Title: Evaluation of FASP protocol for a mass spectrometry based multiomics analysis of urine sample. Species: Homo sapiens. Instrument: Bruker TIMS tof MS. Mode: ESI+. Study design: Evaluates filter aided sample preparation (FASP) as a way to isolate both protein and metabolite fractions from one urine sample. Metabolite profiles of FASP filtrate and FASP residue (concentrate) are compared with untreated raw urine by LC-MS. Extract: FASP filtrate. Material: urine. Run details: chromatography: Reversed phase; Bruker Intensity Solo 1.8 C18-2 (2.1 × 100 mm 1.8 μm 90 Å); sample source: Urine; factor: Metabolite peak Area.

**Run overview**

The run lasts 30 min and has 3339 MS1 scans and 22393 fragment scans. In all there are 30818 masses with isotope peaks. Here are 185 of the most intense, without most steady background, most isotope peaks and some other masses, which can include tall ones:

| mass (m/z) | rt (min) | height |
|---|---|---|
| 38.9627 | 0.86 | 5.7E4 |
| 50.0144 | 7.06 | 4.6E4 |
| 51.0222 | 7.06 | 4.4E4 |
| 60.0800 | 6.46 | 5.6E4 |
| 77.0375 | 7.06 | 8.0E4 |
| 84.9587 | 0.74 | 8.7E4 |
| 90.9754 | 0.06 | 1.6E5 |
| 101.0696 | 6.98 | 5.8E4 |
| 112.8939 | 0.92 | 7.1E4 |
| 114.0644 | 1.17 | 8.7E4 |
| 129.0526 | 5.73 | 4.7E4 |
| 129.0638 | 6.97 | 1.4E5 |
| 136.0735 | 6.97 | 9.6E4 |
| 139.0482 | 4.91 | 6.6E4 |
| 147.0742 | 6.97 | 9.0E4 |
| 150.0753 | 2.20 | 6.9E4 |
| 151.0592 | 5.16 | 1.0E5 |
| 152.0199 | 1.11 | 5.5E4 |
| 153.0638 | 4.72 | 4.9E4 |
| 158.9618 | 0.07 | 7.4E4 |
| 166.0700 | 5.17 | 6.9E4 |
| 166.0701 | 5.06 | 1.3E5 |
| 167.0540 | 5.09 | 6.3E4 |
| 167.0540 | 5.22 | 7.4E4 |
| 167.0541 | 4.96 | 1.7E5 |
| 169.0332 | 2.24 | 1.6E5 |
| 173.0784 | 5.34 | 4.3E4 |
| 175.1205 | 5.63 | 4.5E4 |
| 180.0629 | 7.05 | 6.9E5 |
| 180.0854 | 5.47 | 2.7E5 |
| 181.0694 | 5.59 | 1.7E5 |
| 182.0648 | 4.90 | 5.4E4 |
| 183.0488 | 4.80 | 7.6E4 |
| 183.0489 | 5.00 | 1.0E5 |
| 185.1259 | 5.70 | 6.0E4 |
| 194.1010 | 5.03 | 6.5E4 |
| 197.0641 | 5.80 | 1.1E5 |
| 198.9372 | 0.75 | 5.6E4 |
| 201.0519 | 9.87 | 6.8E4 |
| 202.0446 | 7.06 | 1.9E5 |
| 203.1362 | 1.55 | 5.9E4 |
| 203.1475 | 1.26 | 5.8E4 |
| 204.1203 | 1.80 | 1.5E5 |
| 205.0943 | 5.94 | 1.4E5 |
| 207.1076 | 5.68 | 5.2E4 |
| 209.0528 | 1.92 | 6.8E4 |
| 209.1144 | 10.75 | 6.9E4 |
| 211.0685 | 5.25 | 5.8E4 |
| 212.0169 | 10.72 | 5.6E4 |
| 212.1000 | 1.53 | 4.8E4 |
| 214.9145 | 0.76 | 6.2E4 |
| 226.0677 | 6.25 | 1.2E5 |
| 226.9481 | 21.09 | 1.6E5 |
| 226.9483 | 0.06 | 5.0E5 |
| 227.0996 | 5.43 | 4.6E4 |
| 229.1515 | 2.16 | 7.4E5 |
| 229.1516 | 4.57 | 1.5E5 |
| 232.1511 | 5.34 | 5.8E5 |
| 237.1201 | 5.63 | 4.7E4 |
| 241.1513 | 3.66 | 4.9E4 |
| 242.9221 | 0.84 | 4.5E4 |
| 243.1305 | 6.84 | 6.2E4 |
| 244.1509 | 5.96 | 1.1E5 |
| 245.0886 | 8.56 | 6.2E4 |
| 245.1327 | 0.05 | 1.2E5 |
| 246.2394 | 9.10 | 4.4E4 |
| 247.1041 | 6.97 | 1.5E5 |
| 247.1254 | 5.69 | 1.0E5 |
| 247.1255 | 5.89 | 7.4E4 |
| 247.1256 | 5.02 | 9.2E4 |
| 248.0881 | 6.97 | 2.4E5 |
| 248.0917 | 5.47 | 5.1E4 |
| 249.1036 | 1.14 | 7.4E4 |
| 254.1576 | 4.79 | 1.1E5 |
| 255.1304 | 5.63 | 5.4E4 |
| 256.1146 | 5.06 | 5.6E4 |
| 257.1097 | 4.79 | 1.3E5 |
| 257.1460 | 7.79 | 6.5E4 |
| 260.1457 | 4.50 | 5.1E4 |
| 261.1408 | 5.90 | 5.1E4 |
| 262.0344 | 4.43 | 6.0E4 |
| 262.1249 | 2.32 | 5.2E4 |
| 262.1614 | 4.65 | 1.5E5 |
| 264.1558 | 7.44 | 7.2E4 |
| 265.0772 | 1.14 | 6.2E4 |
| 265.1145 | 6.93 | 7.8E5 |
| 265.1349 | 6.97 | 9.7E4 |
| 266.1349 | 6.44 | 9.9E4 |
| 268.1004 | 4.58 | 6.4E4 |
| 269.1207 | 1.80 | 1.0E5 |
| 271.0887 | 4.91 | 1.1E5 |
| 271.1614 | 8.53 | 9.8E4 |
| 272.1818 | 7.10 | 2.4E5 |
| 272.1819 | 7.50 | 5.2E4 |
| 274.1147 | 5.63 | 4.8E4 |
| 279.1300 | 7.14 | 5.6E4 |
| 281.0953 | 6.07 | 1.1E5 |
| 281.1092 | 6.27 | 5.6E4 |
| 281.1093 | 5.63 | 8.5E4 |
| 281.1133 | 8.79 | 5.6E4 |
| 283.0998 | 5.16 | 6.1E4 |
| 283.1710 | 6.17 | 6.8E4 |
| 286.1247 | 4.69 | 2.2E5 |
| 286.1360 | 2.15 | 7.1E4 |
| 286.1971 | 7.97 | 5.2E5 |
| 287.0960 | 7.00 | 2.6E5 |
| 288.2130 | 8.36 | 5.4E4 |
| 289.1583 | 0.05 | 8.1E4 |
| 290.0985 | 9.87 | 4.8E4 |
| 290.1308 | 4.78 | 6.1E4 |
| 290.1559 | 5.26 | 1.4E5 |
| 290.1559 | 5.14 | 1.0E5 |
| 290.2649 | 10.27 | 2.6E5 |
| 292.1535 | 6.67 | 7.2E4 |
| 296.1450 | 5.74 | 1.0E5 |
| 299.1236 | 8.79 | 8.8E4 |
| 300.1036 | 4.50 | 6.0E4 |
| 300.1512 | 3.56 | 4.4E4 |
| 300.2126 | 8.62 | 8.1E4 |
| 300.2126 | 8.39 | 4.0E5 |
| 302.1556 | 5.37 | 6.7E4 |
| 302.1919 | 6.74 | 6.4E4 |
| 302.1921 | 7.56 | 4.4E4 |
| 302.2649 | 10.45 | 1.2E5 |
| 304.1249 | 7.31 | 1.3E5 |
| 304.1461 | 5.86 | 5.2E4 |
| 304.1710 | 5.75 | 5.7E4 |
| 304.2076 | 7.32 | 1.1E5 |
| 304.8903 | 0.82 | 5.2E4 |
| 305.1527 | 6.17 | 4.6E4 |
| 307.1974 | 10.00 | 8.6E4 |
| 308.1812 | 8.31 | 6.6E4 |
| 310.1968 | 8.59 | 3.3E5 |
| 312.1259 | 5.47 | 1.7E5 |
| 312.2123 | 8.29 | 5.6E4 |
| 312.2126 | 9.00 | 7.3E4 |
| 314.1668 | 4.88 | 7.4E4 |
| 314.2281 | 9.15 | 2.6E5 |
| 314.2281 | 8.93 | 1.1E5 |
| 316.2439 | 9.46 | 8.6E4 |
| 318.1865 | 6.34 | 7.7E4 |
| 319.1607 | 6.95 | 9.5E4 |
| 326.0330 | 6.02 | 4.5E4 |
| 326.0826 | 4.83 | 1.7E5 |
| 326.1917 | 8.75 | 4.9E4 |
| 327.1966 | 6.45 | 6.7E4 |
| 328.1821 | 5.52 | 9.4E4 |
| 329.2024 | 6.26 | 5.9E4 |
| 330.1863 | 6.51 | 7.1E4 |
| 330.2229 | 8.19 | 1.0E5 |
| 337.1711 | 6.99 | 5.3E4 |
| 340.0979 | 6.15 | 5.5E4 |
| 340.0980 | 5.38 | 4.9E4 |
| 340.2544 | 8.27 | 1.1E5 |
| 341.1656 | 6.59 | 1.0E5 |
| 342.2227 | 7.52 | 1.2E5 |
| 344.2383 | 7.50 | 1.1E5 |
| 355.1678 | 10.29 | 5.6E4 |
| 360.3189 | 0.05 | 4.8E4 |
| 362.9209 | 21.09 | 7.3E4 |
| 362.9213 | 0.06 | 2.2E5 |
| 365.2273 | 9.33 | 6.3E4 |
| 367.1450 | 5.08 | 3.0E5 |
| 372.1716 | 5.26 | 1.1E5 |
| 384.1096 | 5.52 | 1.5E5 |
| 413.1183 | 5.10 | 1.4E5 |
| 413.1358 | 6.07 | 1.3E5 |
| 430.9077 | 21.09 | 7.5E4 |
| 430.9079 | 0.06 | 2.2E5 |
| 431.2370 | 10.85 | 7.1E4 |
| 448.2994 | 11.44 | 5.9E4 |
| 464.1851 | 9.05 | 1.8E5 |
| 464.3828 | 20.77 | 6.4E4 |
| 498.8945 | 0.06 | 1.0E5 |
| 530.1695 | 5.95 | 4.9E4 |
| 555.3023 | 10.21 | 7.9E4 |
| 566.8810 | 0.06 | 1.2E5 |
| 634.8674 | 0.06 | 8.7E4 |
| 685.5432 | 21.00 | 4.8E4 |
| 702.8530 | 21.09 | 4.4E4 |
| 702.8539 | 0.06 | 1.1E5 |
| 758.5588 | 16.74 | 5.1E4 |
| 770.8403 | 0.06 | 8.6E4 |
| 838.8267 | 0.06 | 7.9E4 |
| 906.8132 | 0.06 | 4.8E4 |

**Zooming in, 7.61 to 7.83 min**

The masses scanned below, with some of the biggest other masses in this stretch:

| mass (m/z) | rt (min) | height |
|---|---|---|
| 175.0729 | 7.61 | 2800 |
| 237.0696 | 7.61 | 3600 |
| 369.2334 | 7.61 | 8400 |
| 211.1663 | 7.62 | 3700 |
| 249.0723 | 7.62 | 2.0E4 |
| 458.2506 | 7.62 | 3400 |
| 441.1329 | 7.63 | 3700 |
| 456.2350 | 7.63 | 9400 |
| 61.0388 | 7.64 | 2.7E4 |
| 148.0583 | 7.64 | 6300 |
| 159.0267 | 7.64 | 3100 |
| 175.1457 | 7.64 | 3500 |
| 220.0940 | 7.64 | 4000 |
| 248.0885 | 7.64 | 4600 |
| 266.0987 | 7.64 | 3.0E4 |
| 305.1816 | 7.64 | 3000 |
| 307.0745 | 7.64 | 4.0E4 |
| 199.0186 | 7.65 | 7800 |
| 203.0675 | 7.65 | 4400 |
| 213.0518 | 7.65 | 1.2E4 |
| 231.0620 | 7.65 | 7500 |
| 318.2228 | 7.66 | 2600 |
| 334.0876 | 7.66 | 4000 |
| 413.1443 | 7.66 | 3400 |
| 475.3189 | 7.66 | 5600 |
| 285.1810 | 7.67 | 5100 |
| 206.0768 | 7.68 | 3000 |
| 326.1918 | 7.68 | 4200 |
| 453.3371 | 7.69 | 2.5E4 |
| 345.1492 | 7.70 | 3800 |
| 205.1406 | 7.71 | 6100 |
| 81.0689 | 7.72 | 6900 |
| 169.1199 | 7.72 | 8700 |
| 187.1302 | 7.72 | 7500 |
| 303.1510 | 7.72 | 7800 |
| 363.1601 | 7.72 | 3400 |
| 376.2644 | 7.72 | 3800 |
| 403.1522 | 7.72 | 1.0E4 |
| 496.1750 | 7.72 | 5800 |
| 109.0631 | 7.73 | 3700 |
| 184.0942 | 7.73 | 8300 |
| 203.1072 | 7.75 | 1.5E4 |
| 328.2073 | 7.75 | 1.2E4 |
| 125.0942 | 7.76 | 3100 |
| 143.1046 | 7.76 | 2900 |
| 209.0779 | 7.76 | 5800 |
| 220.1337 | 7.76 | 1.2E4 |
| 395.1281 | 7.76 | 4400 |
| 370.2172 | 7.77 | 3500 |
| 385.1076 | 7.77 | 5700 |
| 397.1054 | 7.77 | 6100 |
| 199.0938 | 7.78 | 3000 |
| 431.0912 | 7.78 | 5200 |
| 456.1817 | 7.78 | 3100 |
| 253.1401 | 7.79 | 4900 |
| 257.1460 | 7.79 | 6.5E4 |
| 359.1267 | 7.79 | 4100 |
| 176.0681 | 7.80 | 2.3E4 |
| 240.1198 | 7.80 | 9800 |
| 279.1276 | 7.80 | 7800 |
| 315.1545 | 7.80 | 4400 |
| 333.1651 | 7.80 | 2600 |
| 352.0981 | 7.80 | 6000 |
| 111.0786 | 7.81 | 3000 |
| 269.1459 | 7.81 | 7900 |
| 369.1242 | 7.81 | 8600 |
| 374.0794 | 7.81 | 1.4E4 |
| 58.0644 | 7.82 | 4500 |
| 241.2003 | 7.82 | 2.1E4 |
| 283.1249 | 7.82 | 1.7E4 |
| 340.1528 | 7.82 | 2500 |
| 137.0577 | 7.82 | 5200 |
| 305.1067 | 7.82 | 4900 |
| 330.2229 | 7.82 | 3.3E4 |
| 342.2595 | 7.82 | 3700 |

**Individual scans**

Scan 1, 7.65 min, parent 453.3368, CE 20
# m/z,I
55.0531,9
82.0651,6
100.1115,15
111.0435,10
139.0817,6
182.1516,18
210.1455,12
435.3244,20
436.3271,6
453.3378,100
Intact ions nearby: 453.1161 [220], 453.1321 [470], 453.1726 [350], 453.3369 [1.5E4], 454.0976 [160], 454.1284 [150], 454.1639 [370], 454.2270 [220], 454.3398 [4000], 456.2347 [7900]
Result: Mass differences fit H2O to 435.3244. Ion formula probably C24H45N4O4+. This spectrum alone may not be enough to confirm it.
Candidates for C24H44N4O4 [M+H]+, with the chance of each:
O=C1CCCCCNC(=O)CCCCCNC(=O)CCCCCNC(=O)CCCCCN1: 0.11
O=C1CCCCC(=O)NCCCCCCNC(=O)CCCCC(=O)NCCCCCCN1: 0.07
O=C1CCCCCNC(=O)CCCCCNC(=O)CCCCC(=O)NCCCCCCN1 (in silico): 0.04
none of these: 0.78

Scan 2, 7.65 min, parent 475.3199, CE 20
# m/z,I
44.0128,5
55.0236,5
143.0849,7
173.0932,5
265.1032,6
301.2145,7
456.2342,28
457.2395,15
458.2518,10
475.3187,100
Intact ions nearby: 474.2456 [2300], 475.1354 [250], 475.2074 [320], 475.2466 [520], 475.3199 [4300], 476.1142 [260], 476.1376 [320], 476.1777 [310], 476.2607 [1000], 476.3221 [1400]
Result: No formula scored well. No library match.

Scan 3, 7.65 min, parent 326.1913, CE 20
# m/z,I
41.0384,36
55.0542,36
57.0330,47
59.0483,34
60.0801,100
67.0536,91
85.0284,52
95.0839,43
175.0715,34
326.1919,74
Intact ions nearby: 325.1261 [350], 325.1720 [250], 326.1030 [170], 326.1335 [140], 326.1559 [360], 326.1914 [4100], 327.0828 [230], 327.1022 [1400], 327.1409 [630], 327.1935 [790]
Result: Ion formula probably C17H28NO5+. This spectrum alone may not be enough to confirm it.

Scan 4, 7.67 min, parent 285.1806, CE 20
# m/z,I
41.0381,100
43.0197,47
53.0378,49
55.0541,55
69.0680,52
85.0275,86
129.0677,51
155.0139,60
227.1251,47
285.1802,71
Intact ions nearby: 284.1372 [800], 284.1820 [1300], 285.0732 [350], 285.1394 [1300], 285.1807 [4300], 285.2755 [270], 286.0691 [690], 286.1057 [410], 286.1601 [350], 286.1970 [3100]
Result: Ion formula probably C19H25O2+. A better scan would help confirm this.

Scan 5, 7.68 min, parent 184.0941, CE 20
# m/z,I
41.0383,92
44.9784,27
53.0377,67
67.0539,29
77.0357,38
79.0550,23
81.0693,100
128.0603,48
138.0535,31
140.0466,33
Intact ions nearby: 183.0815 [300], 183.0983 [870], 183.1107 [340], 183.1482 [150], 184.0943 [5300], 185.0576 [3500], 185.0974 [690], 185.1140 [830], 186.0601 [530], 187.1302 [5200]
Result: Mass differences fit C2H6O to 138.0535. The ion is C9H14NO3+. A better scan would help confirm this.

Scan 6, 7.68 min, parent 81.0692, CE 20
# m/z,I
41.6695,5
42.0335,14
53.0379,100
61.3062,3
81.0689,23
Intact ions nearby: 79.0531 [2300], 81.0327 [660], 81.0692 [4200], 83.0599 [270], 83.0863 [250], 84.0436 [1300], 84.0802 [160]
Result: Appears at about the same time as scan 5, whose fragments include this mass, so it may be a piece broken off in the ion source. Going by this scan only: Mass differences fit C2H4 to 53.0379. Ion formula probably C6H9+. A better scan would help confirm this.

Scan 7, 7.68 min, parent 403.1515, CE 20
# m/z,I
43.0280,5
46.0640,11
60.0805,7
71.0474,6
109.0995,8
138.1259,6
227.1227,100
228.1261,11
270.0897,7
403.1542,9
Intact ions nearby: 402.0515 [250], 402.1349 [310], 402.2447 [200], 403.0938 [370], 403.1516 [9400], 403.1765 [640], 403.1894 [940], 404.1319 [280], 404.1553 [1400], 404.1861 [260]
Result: Mass differences fit C6H8O6 to 227.1227. Ion formula probably C16H28NaO10+. A better scan would help confirm this.

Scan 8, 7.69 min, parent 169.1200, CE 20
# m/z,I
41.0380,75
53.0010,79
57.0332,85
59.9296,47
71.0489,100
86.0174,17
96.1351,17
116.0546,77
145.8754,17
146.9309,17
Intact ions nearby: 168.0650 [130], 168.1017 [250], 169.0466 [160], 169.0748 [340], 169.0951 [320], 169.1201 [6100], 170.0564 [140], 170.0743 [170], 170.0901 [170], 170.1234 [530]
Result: Ion formula probably C10H17O2+. A better scan would help confirm this.

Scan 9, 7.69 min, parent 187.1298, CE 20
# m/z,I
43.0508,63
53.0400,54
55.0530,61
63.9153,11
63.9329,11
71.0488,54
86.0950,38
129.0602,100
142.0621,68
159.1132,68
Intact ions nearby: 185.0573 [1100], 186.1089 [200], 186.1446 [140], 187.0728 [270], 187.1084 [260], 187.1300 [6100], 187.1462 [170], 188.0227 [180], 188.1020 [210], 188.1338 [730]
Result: Small ions: 55.0530 C4H7+, 53.0400 C4H5+. No formula scored well. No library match.

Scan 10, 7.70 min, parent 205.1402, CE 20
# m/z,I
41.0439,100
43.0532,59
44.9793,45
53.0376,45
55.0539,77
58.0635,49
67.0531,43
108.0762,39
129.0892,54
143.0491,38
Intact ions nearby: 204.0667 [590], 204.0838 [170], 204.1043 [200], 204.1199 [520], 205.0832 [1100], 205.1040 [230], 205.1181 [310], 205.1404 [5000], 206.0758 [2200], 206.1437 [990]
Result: Small ions: 58.0635 C3H8N+, 43.0532 C3H7+. No formula scored well. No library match.

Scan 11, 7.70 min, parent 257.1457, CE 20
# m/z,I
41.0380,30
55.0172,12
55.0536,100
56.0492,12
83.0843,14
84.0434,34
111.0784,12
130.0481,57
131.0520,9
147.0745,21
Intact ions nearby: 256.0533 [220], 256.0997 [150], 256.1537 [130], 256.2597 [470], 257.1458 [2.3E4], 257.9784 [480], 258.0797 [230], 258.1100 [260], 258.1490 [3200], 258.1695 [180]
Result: Fragments: 130.0481 C5H8NO3+, 84.0434 C4H6NO+, 55.0536 C4H7+. Likely formula C12H20N2O4 ([M+H]+, ion C12H21N2O4+). Likely class: Carboxylic acids and derivatives.
Candidates for C12H20N2O4 [M+H]+, with the chance of each:
N(2)-[(2E)-3-methylhex-2-enoyl]-glutamine, CCCC(C)=CC(=O)NC(CCC(N)=O)C(=O)O: 0.13
5-amino-2-(hept-2-enoylamino)-5-oxopentanoic acid, CCCCC=CC(=O)NC(CCC(N)=O)C(=O)O (in silico): 0.08
none of these: 0.79

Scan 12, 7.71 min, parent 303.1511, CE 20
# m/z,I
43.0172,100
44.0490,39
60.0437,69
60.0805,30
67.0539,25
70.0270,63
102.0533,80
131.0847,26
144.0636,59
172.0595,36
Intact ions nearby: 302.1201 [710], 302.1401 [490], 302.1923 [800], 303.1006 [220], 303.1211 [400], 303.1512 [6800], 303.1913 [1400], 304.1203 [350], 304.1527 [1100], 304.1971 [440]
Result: Ion formula probably C13H23N2O6+. A better scan would help confirm this.
Candidates for C13H22N2O6 [M+H]+, with the chance of each:
CC(=O)NC(CCC(=O)NC(CC(C)C)C(=O)O)C(=O)O (in silico): 0.06
CC(=O)NC(CCC(=O)O)C(=O)NC(CC(C)C)C(=O)O (in silico): 0.04
none of these: 0.90

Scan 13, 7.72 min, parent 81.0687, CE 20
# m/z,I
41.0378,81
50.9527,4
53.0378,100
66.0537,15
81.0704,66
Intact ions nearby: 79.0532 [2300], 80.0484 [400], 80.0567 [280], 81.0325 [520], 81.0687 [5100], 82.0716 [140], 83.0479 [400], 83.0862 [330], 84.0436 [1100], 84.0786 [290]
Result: Comes out with scan 5, whose fragments include this mass, so it may be a piece broken off in the ion source. From this scan alone: Mass differences fit C2H4 to 53.0378. The ion is C6H9+. A better scan would help confirm this.

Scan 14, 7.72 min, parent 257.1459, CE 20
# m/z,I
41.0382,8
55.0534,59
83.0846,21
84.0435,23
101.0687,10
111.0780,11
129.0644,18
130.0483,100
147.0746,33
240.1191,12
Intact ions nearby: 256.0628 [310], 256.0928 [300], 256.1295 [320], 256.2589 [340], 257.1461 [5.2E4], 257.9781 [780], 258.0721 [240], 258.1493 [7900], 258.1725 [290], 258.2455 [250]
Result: Mass differences fit NH3 to 240.1191. Peaks explained: 147.0746 C5H11N2O3+, 130.0483 C5H8NO3+, 55.0534 C4H7+. Likely formula C12H20N2O4 ([M+H]+, ion C12H21N2O4+).
Candidates for C12H20N2O4 [M+H]+, with the chance of each:
N(2)-[(2E)-3-methylhex-2-enoyl]-glutamine, CCCC(C)=CC(=O)NC(CCC(N)=O)C(=O)O: 0.13
5-amino-2-(hept-2-enoylamino)-5-oxopentanoic acid, CCCCC=CC(=O)NC(CCC(N)=O)C(=O)O (in silico): 0.08
none of these: 0.79

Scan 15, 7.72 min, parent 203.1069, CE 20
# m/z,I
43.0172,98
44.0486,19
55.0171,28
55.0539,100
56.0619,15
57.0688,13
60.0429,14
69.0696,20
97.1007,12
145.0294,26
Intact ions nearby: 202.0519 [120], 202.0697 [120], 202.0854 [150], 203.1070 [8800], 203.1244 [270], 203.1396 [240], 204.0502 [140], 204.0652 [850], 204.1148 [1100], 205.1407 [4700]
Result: Small ions: 69.0696 C5H9+, 55.0539 C4H7+, 55.0171 C3H3O+, 44.0486 C2H6N+, 43.0172 C2H3O+. No formula scored well. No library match.

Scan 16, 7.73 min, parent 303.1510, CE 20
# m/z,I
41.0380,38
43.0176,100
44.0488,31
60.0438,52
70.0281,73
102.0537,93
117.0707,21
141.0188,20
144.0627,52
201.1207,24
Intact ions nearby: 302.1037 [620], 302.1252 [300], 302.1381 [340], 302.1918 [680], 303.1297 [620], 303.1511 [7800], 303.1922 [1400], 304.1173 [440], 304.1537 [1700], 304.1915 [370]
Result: Ion formula probably C13H23N2O6+. A better scan would help confirm this.
Candidates for C13H22N2O6 [M+H]+, with the chance of each:
CC(=O)NC(CCC(=O)NC(CC(C)C)C(=O)O)C(=O)O (in silico): 0.06
CC(=O)NC(CCC(=O)O)C(=O)NC(CC(C)C)C(=O)O (in silico): 0.04
none of these: 0.90

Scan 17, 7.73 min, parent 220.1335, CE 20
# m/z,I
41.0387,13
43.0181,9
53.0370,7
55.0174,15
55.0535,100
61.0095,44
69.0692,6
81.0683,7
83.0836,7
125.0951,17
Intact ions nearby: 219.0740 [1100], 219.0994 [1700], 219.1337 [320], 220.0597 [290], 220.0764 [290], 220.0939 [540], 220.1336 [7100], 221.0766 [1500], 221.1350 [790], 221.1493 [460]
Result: Ion formula probably C10H22NO2S+.

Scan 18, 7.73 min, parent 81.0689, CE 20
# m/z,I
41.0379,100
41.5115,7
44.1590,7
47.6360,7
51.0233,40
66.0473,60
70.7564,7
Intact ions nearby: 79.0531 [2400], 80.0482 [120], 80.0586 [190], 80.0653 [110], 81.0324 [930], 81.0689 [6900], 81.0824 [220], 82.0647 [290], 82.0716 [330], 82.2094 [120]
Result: Elutes with scan 5, whose fragments include this mass, so it may be a piece formed before the scan. Without that clue: Ion formula probably C6H9+. A better scan would help confirm this.

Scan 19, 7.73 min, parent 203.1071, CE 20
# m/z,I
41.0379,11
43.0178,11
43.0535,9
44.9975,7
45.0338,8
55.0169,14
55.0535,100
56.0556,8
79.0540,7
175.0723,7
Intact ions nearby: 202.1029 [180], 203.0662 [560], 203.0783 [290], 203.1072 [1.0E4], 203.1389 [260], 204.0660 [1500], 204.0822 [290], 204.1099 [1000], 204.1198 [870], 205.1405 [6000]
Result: Small ions: 55.0535 C4H7+, 55.0169 C3H3O+, 43.0535 C3H7+, 43.0178 C2H3O+, 41.0379 C3H5+. Candidate ion formulas, none certain: C13H15O2+, score 0.46; C10H19O2S+, score 0.09. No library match.

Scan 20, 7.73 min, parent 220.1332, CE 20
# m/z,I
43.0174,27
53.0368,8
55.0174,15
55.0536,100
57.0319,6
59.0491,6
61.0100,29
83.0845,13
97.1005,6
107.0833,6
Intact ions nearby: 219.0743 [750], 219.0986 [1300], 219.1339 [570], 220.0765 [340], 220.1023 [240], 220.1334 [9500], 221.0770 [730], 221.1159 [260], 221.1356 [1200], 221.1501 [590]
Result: Fragments: 61.0100 C2H5S+, 55.0536 C4H7+, 43.0174 C2H3O+. Ion formula probably C10H22NO2S+.

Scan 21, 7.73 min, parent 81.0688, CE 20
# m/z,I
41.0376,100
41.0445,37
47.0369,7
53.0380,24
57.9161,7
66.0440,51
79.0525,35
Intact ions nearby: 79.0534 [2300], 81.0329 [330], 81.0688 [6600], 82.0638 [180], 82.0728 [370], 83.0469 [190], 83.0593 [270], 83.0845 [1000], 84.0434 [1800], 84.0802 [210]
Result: Appears at about the same time as scan 5, which has this ion among its fragments, so it may be a piece broken off in the ion source. From this scan alone: Mass differences fit C2H4 to 53.0380. Assigned ions: 53.0380 C4H5+, 41.0376 C3H5+. Ion formula probably C6H9+. Possibly formed in the source.

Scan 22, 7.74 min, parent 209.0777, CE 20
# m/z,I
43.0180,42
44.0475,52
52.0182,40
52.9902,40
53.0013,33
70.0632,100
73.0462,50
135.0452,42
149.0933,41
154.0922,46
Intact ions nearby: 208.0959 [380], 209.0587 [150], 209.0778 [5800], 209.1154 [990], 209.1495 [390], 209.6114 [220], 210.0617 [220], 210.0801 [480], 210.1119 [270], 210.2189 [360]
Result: Small ions: 70.0632 C4H8N+, 52.0182 C3H2N+, 44.0475 C2H6N+, 43.0180 C2H3O+. Commonly read as 70.0632 (proline immonium), though other structures fit. No formula scored well. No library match.

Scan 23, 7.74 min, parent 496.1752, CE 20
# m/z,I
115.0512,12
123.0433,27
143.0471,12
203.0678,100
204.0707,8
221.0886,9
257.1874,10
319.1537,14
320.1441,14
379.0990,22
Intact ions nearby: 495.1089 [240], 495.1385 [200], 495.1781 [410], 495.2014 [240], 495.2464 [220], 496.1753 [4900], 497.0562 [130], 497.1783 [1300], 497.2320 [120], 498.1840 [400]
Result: Mass differences fit C6H8O6 to 320.1441. Ion formula probably C23H30NO11+. A better scan would help confirm this.

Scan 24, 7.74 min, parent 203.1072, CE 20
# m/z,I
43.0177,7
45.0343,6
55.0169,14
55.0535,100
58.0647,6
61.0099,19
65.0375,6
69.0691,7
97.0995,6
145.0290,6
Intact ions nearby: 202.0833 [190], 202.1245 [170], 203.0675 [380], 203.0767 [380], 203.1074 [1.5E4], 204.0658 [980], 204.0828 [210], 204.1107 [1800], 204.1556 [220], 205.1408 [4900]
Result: Ion formula probably C10H19O2S+. This spectrum alone may not be enough to confirm it.

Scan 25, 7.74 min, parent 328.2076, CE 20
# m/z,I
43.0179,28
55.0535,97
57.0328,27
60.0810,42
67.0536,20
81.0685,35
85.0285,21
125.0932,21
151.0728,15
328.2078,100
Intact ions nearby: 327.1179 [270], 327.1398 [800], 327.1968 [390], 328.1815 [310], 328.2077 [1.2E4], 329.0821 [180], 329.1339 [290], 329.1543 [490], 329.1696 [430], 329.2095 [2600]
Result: The ion is C17H30NO5+. A better scan would help confirm this.

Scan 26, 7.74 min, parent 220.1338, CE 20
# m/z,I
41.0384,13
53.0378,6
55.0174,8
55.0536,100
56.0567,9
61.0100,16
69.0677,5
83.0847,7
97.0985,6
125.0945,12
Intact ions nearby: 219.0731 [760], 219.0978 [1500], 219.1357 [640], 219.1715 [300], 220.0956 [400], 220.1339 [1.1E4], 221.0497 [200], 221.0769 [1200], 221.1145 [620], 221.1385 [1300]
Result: Peaks explained: 61.0100 C2H5S+, 55.0536 C4H7+, 41.0384 C3H5+. Ion formula probably C10H22NO2S+.

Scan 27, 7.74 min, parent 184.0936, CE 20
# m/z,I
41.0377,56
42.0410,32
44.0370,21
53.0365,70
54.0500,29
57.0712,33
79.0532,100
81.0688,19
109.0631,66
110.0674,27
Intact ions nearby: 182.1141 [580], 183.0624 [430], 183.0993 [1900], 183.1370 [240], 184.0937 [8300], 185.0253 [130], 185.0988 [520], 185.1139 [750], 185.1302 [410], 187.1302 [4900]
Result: Mass differences fit C2H5NO2 to 109.0631. Ion formula probably C9H14NO3+. A better scan would help confirm this.

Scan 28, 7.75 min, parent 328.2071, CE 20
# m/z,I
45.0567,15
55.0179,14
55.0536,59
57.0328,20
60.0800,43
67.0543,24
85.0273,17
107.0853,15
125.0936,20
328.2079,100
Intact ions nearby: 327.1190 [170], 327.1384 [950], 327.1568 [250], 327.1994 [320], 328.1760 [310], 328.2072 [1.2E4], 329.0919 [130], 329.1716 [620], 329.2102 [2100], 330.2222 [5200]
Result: The ion is C17H30NO5+. A better scan would help confirm this.

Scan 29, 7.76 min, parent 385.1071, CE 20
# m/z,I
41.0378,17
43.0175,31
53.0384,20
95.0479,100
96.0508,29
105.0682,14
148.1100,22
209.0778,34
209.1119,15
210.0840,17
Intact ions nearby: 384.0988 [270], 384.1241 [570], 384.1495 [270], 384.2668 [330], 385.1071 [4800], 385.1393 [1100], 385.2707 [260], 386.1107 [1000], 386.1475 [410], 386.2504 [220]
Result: Mass differences fit C6H8O6 to 209.0778. Small ions: 43.0175 C2H3O+, 41.0378 C3H5+. No formula scored well. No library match.

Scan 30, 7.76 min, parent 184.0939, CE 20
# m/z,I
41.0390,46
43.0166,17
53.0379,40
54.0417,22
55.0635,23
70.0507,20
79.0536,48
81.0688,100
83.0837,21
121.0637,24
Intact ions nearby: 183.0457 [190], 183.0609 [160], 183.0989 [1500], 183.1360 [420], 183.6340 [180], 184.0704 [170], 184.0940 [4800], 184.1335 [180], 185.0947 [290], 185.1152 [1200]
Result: The ion is C9H14NO3+. A better scan would help confirm this.

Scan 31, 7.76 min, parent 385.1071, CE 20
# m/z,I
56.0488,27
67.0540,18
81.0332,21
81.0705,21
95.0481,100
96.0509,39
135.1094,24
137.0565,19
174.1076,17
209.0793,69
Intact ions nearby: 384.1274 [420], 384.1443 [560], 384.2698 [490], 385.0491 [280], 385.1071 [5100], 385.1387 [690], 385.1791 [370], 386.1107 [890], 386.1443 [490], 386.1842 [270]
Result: Mass differences fit C6H8O6 to 209.0793. Small ions: 81.0705 C6H9+, 56.0488 C3H6N+. No formula scored well. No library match.

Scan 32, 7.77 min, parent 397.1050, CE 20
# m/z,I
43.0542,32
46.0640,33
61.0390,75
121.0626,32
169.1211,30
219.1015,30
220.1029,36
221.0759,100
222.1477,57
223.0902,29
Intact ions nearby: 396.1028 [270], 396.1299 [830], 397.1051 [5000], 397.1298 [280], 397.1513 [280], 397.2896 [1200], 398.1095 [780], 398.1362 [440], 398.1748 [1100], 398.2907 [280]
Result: Mass differences fit C6H8O6 to 221.0759. Small ions: 46.0640 C2H8N+, 43.0542 C3H7+. Candidate ion formulas, none certain: C17H21N2O7S+, score 0.15. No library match.

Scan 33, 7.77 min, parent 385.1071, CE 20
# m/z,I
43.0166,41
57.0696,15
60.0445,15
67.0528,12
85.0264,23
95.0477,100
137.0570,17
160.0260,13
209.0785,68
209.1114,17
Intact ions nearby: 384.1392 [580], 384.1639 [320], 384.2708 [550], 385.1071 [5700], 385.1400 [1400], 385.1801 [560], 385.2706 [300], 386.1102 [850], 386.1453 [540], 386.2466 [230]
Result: Mass differences fit C6H8O6 to 209.0785. Small ions: 60.0445 C2H6NO+, 57.0696 C4H9+, 43.0166 C2H3O+. No formula scored well. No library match.

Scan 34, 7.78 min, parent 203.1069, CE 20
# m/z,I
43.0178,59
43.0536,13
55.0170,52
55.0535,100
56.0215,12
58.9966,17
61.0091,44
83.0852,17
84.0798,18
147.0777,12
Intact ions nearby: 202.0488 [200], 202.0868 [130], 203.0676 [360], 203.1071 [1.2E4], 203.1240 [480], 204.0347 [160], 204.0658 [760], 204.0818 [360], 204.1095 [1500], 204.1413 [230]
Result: Small ions: 84.0798 C5H10N+, 83.0852 C6H11+, 55.0535 C4H7+, 55.0170 C3H3O+, 43.0178 C2H3O+. Commonly read as 84.0798 (lysine or pipecolate immonium), though other structures fit. No formula scored well. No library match.

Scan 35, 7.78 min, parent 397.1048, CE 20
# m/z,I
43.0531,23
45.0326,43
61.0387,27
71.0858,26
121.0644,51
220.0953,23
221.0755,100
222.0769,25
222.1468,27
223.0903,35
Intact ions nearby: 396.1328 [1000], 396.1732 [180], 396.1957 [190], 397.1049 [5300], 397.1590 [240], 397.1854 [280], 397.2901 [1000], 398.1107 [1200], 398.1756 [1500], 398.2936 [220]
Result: Mass differences fit C6H8O6 to 221.0755. Small ions: 71.0858 C5H11+, 45.0326 C2H5O+, 43.0531 C3H7+. No formula scored well. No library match.

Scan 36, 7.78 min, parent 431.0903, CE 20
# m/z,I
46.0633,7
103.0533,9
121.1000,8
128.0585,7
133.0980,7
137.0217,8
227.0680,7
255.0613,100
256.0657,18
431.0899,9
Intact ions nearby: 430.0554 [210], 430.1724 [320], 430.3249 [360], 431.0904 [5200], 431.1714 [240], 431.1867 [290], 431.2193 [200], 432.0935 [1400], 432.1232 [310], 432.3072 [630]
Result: Mass differences fit C6H8O6 to 255.0613. Small ions: 46.0633 C2H8N+. Candidate ion formulas, none certain: C16H19N2O12+, score 0.28. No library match.

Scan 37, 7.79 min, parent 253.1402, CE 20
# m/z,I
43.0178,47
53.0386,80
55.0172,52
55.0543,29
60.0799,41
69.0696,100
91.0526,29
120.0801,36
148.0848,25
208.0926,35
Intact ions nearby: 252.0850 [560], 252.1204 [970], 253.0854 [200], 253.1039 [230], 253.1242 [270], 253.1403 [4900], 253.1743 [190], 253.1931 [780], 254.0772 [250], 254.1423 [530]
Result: Small ions: 69.0696 C5H9+, 60.0799 C3H10N+, 55.0543 C4H7+, 55.0172 C3H3O+, 43.0178 C2H3O+. No formula scored well. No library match.

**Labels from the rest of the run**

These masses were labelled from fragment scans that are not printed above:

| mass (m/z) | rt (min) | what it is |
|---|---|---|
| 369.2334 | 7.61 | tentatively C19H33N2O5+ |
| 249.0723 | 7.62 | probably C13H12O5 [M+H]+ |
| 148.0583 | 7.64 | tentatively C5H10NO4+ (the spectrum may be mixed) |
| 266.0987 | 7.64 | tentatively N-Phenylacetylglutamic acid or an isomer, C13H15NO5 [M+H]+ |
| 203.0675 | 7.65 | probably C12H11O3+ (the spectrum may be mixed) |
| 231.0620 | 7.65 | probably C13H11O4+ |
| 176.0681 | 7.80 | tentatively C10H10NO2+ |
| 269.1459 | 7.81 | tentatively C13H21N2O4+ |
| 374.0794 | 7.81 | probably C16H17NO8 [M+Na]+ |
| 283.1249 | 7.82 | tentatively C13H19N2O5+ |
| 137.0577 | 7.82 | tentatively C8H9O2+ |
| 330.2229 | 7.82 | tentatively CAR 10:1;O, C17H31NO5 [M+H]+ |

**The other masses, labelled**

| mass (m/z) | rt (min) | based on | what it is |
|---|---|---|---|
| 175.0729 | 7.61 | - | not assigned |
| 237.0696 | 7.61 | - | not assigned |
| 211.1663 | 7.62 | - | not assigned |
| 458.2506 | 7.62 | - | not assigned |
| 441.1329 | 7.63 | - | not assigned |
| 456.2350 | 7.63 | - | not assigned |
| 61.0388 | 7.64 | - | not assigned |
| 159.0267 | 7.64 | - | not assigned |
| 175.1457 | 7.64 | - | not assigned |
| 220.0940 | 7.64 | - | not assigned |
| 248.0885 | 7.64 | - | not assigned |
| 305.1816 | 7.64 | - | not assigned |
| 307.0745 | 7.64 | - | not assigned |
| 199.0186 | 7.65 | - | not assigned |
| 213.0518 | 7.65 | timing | probably [M+H-2H2O]+ of the molecule that gives 249.0723 (C13H12O5) |
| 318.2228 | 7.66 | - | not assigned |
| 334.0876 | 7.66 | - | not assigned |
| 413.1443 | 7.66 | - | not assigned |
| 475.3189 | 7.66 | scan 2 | not assigned |
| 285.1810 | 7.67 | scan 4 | tentatively C19H25O2+ |
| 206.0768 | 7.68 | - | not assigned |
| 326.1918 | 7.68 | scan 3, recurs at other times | tentatively C17H28NO5+ (perhaps background, or a peak's tail) |
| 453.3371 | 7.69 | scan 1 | tentatively C24H45N4O4+ |
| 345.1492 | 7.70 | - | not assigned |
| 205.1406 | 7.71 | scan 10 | not assigned |
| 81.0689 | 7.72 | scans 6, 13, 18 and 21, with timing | C6H9+, probably an in-source fragment of the molecule that gives 328.2073 (C17H30NO5+) |
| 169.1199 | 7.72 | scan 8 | tentatively C10H17O2+ |
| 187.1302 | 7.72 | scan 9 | not assigned |
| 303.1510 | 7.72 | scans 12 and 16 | tentatively C13H23N2O6+ |
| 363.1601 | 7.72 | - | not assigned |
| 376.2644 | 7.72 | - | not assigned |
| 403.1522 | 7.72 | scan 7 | tentatively C16H28NaO10+ |
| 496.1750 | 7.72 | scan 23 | tentatively C23H30NO11+ |
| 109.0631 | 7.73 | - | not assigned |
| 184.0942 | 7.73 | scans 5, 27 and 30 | probably C9H14NO3+ |
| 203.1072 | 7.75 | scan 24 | tentatively C10H19O2S+ |
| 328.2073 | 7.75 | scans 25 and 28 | probably C17H30NO5+ |
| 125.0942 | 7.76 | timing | probably an in-source fragment of the molecule that gives 220.1337 (tentatively C10H22NO2S+) |
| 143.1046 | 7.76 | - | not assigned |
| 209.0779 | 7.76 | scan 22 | not assigned |
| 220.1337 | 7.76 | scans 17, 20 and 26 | tentatively C10H22NO2S+ |
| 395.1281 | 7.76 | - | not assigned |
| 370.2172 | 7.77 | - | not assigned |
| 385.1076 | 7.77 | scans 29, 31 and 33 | not assigned |
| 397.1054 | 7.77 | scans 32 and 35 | not assigned |
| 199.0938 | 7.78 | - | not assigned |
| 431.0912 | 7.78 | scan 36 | not assigned |
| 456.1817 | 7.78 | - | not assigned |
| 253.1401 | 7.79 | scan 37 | not assigned |
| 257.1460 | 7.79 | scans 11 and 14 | probably C12H20N2O4 [M+H]+ |
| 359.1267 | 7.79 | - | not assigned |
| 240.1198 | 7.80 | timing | probably [M+H-NH3]+ of the molecule that gives 257.1460 (C12H20N2O4) |
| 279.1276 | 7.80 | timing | probably [M+Na]+ of the molecule that gives 257.1460 (C12H20N2O4) |
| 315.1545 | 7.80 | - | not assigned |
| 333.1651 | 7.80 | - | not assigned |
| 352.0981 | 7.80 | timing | probably [M+H]+ of the molecule that gives 374.0794 (C16H17NO8) |
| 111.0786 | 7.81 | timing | probably an in-source fragment of the molecule that gives 257.1460 (C12H20N2O4) |
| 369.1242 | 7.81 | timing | probably [M+NH4]+ of the molecule that gives 374.0794 (C16H17NO8) |
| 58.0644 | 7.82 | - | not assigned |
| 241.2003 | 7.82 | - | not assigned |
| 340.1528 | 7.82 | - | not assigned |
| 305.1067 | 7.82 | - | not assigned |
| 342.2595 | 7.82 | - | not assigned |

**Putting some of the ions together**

- At 7.62 min, 2 masses probably come from one molecule, C13H12O5: 249.0723 [M+H]+ and 213.0518 [M+H-2H2O]+.
- At 7.79 min, 4 masses probably come from one molecule, C12H20N2O4: 257.1460 [M+H]+, 279.1276 [M+Na]+, 240.1198 [M+H-NH3]+ and 111.0786 fragment.
- At 7.81 min, 3 masses probably come from one molecule, C16H17NO8: 374.0794 [M+Na]+, 352.0981 [M+H]+ and 369.1242 [M+NH4]+.